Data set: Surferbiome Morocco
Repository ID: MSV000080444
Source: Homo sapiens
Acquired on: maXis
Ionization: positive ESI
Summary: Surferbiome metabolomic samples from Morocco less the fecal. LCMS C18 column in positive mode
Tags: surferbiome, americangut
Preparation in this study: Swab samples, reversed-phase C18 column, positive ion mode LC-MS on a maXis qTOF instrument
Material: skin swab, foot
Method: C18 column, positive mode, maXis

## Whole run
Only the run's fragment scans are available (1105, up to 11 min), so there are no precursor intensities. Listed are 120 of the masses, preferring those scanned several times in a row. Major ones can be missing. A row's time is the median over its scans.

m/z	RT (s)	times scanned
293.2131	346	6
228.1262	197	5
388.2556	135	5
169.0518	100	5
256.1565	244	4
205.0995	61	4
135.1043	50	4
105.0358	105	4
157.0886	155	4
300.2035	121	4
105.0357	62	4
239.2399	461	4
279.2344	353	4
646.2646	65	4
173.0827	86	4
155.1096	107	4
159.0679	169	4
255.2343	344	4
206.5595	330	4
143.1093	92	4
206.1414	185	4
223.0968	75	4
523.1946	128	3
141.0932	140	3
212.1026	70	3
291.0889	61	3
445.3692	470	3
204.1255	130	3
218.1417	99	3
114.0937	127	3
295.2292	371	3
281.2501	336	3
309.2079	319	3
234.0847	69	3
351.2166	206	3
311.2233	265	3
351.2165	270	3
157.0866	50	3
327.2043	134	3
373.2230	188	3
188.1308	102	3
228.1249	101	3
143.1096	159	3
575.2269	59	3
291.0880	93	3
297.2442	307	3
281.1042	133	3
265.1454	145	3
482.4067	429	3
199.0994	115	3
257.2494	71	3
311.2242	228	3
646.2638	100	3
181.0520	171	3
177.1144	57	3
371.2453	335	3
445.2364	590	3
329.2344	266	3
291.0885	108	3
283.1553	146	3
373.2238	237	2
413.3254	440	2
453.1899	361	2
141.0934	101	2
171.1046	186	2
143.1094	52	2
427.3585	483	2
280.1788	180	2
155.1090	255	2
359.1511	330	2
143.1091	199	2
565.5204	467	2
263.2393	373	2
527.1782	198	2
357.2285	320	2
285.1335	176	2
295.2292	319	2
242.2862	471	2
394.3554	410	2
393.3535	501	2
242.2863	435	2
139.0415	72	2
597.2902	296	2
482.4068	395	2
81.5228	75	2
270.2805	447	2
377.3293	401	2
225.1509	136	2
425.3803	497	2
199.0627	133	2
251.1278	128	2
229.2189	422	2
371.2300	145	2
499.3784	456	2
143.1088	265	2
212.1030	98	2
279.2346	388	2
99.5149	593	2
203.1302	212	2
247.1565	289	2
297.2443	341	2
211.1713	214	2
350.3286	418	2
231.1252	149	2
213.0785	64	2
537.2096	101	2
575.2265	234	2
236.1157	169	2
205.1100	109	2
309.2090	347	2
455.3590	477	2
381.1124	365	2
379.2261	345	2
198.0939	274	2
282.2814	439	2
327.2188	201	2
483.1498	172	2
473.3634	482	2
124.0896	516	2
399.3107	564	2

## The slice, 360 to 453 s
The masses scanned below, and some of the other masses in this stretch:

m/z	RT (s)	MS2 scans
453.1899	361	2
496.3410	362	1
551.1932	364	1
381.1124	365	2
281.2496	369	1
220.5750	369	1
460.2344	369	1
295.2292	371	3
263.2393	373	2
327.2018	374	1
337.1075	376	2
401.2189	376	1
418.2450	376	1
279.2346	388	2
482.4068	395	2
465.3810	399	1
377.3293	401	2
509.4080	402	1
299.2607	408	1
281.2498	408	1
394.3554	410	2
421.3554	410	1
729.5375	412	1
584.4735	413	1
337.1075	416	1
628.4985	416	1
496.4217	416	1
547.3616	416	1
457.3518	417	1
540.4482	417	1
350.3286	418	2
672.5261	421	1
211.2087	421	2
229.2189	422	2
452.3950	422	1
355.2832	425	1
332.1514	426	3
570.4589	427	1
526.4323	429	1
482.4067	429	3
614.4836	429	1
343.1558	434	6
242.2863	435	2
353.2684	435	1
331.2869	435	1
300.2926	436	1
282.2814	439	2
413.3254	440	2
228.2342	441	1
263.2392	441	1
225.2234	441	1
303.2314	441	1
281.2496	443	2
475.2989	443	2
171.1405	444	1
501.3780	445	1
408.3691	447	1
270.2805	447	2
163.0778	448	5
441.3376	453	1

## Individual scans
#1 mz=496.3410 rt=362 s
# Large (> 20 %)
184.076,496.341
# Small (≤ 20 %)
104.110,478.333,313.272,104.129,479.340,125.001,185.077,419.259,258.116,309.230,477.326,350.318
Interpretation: Ion formula C24H51NO7P+; adduct and structure open. Class: Glycerophospholipids.
Peak assignments: m/z 496.341 C24H51NO7P+ (precursor) | m/z 478.333 C24H49NO6P+ | m/z 104.110 C5H14NO+

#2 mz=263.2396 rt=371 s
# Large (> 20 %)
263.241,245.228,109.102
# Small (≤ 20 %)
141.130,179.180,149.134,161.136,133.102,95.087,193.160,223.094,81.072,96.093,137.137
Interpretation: Ion formula C18H31O+; adduct and structure open.
Peak assignments: m/z 263.241 C18H31O+ (precursor) | m/z 245.228 C18H29+ | m/z 193.160 C13H21O+ | m/z 179.180 C13H23+ | m/z 161.136 C12H17+ | m/z 149.134 C11H17+ | m/z 141.130 C9H17O+ | m/z 133.102 C10H13+ | m/z 109.102 C8H13+ | m/z 95.087 C7H11+ | m/z 81.072 C6H9+

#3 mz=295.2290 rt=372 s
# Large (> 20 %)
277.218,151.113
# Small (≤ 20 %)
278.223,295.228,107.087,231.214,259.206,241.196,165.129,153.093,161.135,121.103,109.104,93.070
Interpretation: Ion C18H31O3+, likely [M+H]+ of C18H30O3; structure open.
Peak assignments: m/z 295.228 C18H31O3+ (precursor) | m/z 277.218 C18H29O2+ | m/z 259.206 C18H27O+ | m/z 241.196 C18H25+ | m/z 231.214 C17H27+ | m/z 165.129 C11H17O+ | m/z 161.135 C12H17+ | m/z 153.093 C9H13O2+ | m/z 151.113 C10H15O+ | m/z 121.103 C9H13+ | m/z 109.104 C8H13+ | m/z 107.087 C8H11+ | m/z 93.070 C7H9+

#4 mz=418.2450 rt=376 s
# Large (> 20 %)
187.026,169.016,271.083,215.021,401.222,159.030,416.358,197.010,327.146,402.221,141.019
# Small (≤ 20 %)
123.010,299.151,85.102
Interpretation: Ion C20H36NO8+, likely [M+NH4]+ of C20H32O8; structure open. Class: Carboxylic acids and derivatives.
Peak assignments: m/z 401.222 C20H33O8+ | m/z 299.151 C15H23O6+ | m/z 215.021 C8H7O7+ | m/z 197.010 C8H5O6+ | m/z 187.026 C7H7O6+ | m/z 169.016 C7H5O5+ | m/z 159.030 C6H7O5+ | m/z 141.019 C6H5O4+ | m/z 85.102 C6H13+

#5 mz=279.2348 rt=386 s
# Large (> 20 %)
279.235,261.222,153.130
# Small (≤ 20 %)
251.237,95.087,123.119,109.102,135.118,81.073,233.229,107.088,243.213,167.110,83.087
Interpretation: Ion formula C18H31O2+; adduct and structure open.
Peak assignments: m/z 279.235 C18H31O2+ (precursor) | m/z 261.222 C18H29O+ | m/z 251.237 C17H31O+ | m/z 243.213 C18H27+ | m/z 233.229 C17H29+ | m/z 153.130 C10H17O+ | m/z 135.118 C10H15+ | m/z 123.119 C9H15+ | m/z 109.102 C8H13+ | m/z 107.088 C8H11+ | m/z 95.087 C7H11+ | m/z 83.087 C6H11+

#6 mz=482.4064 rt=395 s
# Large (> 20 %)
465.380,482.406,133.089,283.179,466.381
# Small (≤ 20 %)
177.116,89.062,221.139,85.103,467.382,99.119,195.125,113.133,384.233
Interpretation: Ion formula C25H56NO7+; adduct and structure open.
Peak assignments: m/z 482.406 C25H56NO7+ (precursor) | m/z 465.380 C25H53O7+ | m/z 283.179 C12H27O7+ | m/z 195.125 C8H19O5+ | m/z 113.133 C8H17+ | m/z 99.119 C7H15+ | m/z 85.103 C6H13+

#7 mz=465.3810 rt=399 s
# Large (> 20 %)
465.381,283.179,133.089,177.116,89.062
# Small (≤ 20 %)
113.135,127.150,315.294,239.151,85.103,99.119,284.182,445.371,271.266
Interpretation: Ion C25H53O7+, likely [M+H]+ of C25H52O7; structure open.
Candidates for C25H52O7 [M+H]+, with the chance of each: CCCCCCCCCCCCCOCCOCCOCCOCCOCCOCCO 34% | CC(C)CCCCCCCCCCOCCOCCOCCOCCOCCOCCO 13% | none of these 53%
Peak assignments: m/z 465.381 C25H53O7+ (precursor) | m/z 315.294 C19H39O3+ | m/z 283.179 C12H27O7+ | m/z 271.266 C17H35O2+ | m/z 239.151 C10H23O6+ | m/z 177.116 C8H17O4+ | m/z 127.150 C9H19+ | m/z 113.135 C8H17+ | m/z 99.119 C7H15+ | m/z 85.103 C6H13+

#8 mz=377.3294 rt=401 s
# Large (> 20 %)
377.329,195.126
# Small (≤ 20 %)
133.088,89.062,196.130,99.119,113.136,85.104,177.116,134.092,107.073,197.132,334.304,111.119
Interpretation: Ion C21H45O5+, likely [M+H]+ of C21H44O5; structure open.
Candidates for C21H44O5 [M+H]+, with the chance of each: 2-[2-[2-(2-tridecoxyethoxy)ethoxy]ethoxy]ethanol, CCCCCCCCCCCCCOCCOCCOCCOCCO 43% | 2-[2-[2-[2-(11-methyldodecoxy)ethoxy]ethoxy]ethoxy]ethanol, CC(C)CCCCCCCCCCOCCOCCOCCOCCO 5% | none of these 52%
Peak assignments: m/z 195.126 C8H19O5+ | m/z 111.119 C8H15+ | m/z 99.119 C7H15+ | m/z 85.104 C6H13+

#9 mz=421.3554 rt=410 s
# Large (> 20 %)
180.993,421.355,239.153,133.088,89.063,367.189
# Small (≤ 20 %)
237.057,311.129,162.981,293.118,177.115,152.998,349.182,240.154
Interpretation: Ion C23H49O6+, likely [M+H]+ of C23H48O6; structure open. Much of the strong signal is not assigned to this ion.

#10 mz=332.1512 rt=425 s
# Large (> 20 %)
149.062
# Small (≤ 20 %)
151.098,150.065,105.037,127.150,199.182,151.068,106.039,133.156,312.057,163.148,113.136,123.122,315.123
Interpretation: [M+NH4]+ of C18H18O5; best candidate, uncertain: Diethylene glycol dibenzoate, O=C(OCCOCCOC(=O)c1ccccc1)c1ccccc1. A better scan would help confirm this.
Candidates for C18H18O5 [M+NH4]+, with the chance of each: Diethylene glycol dibenzoate, O=C(OCCOCCOC(=O)c1ccccc1)c1ccccc1 64% | none of these 36%
Peak assignments: m/z 151.098 C6H15O4+ | m/z 149.062 C9H9O2+

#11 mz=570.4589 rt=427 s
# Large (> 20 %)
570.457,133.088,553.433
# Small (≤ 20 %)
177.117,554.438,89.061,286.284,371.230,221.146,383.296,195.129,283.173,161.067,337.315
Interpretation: Best ion formula, uncertain: C29H64NO9+. Class: Organooxygen compounds. A better scan would help confirm this.
Peak assignments: m/z 570.457 C29H64NO9+ (precursor) | m/z 553.433 C29H61O9+ | m/z 371.230 C16H35O9+ | m/z 133.088 C6H13O3+ | m/z 89.061 C4H9O2+

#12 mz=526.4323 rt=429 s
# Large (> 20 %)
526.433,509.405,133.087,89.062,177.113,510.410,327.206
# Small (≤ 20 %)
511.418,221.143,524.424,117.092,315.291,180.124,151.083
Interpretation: Ion C27H60NO8+, likely [M+NH4]+ of C27H56O8; structure open. A better scan would help confirm this.
Candidates for C27H56O8 [M+NH4]+, with the chance of each: CCCCCCCCCCCCCOCCOCCOCCOCCOCCOCCOCCO 18% | CC(C)CCCCCCCCCCOCCOCCOCCOCCOCCOCCOCCO 13% | none of these 69%
Peak assignments: m/z 526.433 C27H60NO8+ (precursor) | m/z 509.405 C27H57O8+ | m/z 327.206 C14H31O8+ | m/z 180.124 C7H18NO4+ | m/z 117.092 C6H13O2+

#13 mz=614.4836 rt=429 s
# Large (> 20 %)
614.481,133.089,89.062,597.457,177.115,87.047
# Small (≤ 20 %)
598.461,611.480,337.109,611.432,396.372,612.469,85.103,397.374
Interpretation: Losses from the precursor: NH3 to 597.457. Low-mass fragments fit 85.103 C6H13+.

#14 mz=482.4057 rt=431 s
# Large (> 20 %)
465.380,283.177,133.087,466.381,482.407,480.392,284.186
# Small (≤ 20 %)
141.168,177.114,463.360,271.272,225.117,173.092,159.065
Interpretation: Best ion formula, uncertain: C25H56NO7+. A better scan would help confirm this.
Peak assignments: m/z 482.407 C25H56NO7+ (precursor) | m/z 466.381 C24H52NO7+ | m/z 465.380 C25H53O7+ | m/z 283.177 C12H27O7+ | m/z 159.065 C7H11O4+

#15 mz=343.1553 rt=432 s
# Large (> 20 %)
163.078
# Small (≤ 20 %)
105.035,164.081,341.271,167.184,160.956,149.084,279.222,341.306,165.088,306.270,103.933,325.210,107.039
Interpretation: Likely Di(propylene glycol) dibenzoate, CC(COCC(C)OC(=O)c1ccccc1)OC(=O)c1ccccc1 (C20H22O5, [M+H]+).
Candidates for C20H22O5 [M+H]+, with the chance of each: Di(propylene glycol) dibenzoate, CC(COCC(C)OC(=O)c1ccccc1)OC(=O)c1ccccc1 72% | 2-(2-benzoyloxypropoxy)propyl benzoate, CC(COC(=O)c1ccccc1)OCC(C)OC(=O)c1ccccc1 7% | none of these 21%
Peak assignments: m/z 163.078 C10H11O2+ | m/z 149.084 C6H13O4+ | m/z 105.035 C7H5O+ benzoyl

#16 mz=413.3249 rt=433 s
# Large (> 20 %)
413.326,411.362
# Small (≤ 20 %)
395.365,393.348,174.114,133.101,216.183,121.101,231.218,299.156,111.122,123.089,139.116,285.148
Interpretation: No annotation.

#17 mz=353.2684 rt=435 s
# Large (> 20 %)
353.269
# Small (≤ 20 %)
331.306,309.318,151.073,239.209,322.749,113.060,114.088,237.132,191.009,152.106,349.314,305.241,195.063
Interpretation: Ion formula C19H38NaO4+; adduct and structure open. Another ion of the same compound would help confirm this.

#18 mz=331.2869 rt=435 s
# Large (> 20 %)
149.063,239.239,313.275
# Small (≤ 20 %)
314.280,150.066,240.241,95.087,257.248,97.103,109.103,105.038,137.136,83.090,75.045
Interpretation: Ion formula C19H39O4+; adduct and structure open. Much of the strong signal is not assigned to this ion.

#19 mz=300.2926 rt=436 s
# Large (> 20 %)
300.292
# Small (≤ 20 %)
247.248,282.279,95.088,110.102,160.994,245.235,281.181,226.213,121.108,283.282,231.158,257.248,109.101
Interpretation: Best ion formula, uncertain: C18H38NO2+.

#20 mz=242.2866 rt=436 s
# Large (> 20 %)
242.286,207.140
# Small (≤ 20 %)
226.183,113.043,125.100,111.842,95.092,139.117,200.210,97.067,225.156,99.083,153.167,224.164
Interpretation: Best ion formula, uncertain: C16H36N+. A better scan would help confirm this. Much of the strong signal is not assigned to this ion.

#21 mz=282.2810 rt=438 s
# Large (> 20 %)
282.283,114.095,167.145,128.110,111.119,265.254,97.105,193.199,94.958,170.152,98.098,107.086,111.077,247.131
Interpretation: Best ion formula, uncertain: C18H36NO+. Much of the strong signal is not assigned to this ion.

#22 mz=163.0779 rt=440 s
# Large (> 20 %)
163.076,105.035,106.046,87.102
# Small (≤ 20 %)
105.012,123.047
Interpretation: Best ion formula, uncertain: C10H11O2+. A better scan would help confirm this.
Candidates for C10H10O2 [M+H]+, with the chance of each: Benzoylacetone, CC(=O)CC(=O)c1ccccc1 30% | Allyl benzoate, C=CCOC(=O)c1ccccc1 13% | none of these 57%
Peak assignments: m/z 163.076 C10H11O2+ (precursor) | m/z 105.035 C7H5O+

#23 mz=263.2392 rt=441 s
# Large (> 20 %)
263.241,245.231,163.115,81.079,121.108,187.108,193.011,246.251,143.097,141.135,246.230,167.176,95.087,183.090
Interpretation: Best ion formula, uncertain: C18H31O+. Much of the strong signal is not assigned to this ion.

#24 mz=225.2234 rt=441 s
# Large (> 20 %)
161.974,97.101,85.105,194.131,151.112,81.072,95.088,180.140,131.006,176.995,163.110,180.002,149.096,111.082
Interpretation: Ion formula C15H29O+; adduct and structure open. A better scan would help confirm this. Much of the strong signal is not assigned to this ion.

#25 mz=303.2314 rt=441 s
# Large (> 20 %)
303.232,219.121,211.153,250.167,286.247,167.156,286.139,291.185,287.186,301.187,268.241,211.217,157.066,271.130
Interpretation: Ion formula C18H32NaO2+; adduct and structure open. Another ion of the same compound would help confirm this. Much of the strong signal is not assigned to this ion.

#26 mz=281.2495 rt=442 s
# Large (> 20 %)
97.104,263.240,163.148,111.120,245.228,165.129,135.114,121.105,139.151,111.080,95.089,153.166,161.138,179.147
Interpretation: Ion formula C18H33O2+; adduct and structure open.

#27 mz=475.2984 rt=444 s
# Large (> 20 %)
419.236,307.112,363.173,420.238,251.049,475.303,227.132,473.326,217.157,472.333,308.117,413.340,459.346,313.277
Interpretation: Ion formula C28H44O4P+; adduct and structure open. A better scan would help confirm this.

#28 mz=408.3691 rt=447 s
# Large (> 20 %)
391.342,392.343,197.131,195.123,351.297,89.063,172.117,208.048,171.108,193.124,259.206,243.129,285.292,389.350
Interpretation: Best ion formula, uncertain: C22H50NO5+. A better scan would help confirm this. Much of the strong signal is not assigned to this ion.

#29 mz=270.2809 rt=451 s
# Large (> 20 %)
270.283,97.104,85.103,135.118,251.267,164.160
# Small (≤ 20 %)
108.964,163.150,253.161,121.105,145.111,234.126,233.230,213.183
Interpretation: Best ion formula, uncertain: C17H36NO+. Much of the strong signal is not assigned to this ion.

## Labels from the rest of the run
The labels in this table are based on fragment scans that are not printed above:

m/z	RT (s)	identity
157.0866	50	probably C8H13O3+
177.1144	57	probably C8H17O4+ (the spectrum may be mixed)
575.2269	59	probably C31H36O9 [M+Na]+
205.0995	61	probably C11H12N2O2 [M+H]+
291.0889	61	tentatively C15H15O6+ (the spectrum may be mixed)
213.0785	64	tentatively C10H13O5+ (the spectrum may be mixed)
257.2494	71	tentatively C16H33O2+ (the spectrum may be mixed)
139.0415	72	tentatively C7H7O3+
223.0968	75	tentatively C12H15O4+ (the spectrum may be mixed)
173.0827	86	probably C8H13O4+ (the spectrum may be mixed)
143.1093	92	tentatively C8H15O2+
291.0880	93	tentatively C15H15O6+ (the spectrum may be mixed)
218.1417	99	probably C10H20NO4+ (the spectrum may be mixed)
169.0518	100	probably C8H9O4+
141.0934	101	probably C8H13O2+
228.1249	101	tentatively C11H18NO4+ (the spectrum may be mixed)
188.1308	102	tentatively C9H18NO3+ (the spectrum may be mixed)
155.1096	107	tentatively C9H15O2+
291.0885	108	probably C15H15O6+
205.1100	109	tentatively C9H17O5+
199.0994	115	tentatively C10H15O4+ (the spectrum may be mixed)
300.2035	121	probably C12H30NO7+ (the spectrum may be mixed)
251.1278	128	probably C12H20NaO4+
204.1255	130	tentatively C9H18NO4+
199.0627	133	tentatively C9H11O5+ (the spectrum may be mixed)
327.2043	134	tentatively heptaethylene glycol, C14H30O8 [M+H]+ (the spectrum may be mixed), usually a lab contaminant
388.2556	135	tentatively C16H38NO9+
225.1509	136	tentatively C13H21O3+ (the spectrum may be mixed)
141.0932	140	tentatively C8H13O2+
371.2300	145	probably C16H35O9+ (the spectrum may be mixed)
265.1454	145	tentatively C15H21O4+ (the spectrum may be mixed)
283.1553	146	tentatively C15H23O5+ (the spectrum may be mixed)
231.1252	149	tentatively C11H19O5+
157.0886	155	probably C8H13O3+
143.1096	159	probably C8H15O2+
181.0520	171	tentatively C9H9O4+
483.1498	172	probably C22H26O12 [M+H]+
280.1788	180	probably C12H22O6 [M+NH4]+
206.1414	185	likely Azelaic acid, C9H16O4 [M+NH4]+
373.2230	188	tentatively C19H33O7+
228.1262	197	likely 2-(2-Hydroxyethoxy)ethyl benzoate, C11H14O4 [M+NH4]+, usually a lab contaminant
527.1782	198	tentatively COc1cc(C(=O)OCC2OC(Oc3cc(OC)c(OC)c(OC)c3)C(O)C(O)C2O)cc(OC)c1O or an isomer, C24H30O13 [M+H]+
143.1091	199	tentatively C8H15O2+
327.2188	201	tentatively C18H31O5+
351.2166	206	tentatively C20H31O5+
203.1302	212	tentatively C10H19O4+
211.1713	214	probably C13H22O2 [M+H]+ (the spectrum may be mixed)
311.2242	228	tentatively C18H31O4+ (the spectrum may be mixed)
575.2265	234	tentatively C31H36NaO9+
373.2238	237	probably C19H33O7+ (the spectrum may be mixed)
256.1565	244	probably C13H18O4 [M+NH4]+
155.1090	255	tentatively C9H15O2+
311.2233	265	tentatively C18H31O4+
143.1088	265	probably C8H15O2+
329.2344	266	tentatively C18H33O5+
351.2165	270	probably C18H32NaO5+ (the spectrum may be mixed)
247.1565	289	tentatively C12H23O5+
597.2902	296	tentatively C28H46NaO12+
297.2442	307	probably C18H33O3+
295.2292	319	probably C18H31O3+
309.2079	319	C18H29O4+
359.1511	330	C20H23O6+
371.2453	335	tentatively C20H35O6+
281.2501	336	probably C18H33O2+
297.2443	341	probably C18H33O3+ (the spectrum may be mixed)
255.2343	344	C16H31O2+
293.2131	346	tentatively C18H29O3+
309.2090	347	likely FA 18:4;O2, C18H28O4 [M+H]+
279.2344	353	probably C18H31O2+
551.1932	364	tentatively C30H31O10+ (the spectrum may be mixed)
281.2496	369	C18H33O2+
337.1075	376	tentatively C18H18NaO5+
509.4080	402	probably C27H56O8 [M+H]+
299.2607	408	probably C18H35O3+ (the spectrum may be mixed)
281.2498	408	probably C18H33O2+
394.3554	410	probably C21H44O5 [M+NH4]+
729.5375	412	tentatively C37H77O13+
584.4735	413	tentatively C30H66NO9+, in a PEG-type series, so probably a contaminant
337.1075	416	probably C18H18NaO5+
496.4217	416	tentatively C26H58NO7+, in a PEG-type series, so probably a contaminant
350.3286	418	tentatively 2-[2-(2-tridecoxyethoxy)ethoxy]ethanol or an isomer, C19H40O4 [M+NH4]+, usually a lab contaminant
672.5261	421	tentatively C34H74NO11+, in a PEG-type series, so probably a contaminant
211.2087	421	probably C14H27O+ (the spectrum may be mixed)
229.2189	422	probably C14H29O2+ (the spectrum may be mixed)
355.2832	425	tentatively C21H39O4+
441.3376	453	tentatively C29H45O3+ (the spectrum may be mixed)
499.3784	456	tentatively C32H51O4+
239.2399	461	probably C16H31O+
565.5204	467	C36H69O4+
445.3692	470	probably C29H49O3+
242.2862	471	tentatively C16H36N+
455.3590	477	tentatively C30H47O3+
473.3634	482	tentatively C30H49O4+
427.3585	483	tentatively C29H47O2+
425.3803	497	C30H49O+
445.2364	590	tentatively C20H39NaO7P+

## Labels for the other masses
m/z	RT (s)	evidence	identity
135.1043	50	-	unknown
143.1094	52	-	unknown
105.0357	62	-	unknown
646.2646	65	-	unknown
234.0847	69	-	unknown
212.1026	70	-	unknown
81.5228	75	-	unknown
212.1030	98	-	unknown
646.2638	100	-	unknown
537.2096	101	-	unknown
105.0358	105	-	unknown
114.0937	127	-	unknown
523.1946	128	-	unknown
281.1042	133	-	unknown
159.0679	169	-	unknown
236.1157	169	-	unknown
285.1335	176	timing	probably [M+Na]+ of the molecule that gives 280.1788 (C12H22O6)
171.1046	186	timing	probably [M+H-H2O]+ of the molecule that gives 206.1414 (likely Azelaic acid)
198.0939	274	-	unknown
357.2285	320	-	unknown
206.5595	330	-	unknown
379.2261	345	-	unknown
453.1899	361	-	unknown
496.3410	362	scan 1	C24H51NO7P+
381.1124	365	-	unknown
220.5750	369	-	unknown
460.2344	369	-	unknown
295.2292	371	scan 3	probably C18H30O3 [M+H]+
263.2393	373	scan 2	C18H31O+
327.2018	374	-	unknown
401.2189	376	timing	probably [M+H]+ of the molecule that gives 418.2450 (C20H32O8)
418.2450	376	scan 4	probably C20H32O8 [M+NH4]+
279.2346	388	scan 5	C18H31O2+
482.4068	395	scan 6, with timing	probably [M+NH4]+ of the molecule that gives 465.3810 (C25H52O7)
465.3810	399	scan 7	probably C25H52O7 [M+H]+
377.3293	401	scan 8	probably C21H44O5 [M+H]+
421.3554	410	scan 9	probably C23H48O6 [M+H]+ (the spectrum may be mixed)
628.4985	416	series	likely an ethoxylated polymer, one of a series with steps of C2H4O
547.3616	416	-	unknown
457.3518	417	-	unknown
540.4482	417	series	likely an ethoxylated polymer, one of a series with steps of C2H4O
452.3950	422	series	likely an ethoxylated polymer, one of a series with steps of C2H4O
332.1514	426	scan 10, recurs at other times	tentatively Diethylene glycol dibenzoate, C18H18O5 [M+NH4]+, usually a lab contaminant (perhaps background, or a peak's tail)
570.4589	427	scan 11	tentatively C29H64NO9+
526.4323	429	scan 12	probably C27H56O8 [M+NH4]+
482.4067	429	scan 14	tentatively C25H56NO7+
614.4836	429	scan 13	unknown
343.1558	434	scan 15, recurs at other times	likely Di(propylene glycol) dibenzoate, C20H22O5 [M+H]+, usually a lab contaminant (perhaps background, or a peak's tail)
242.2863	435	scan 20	tentatively C16H36N+ (the spectrum may be mixed)
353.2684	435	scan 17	probably C19H38NaO4+
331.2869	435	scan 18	probably C19H39O4+ (the spectrum may be mixed)
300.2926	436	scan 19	tentatively C18H38NO2+
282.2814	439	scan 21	tentatively C18H36NO+ (the spectrum may be mixed)
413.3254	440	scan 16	unknown
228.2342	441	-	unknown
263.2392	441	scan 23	tentatively C18H31O+ (the spectrum may be mixed)
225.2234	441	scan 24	probably C15H29O+ (the spectrum may be mixed)
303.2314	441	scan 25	probably C18H32NaO2+ (the spectrum may be mixed)
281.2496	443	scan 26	probably C18H33O2+
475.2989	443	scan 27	probably C28H44O4P+
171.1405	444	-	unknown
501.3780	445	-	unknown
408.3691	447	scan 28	tentatively C22H50NO5+ (the spectrum may be mixed)
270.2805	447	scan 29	tentatively C17H36NO+ (the spectrum may be mixed)
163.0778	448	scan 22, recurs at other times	tentatively C10H11O2+ (perhaps background, or a peak's tail)
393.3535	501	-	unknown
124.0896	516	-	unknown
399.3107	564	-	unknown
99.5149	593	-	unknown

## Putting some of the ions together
- At 180 s, 2 masses probably come from one molecule, C12H22O6: 280.1788 [M+NH4]+ and 285.1335 [M+Na]+.
- At 185 s, 2 masses probably come from one molecule, likely Azelaic acid (C9H16O4): 206.1414 [M+NH4]+ and 171.1046 [M+H-H2O]+.
- At 376 s, 2 masses probably come from one molecule, C20H32O8: 418.2450 [M+NH4]+ and 401.2189 [M+H]+.
- At 399 s, 2 masses probably come from one molecule, C25H52O7: 465.3810 [M+H]+ and 482.4068 [M+NH4]+.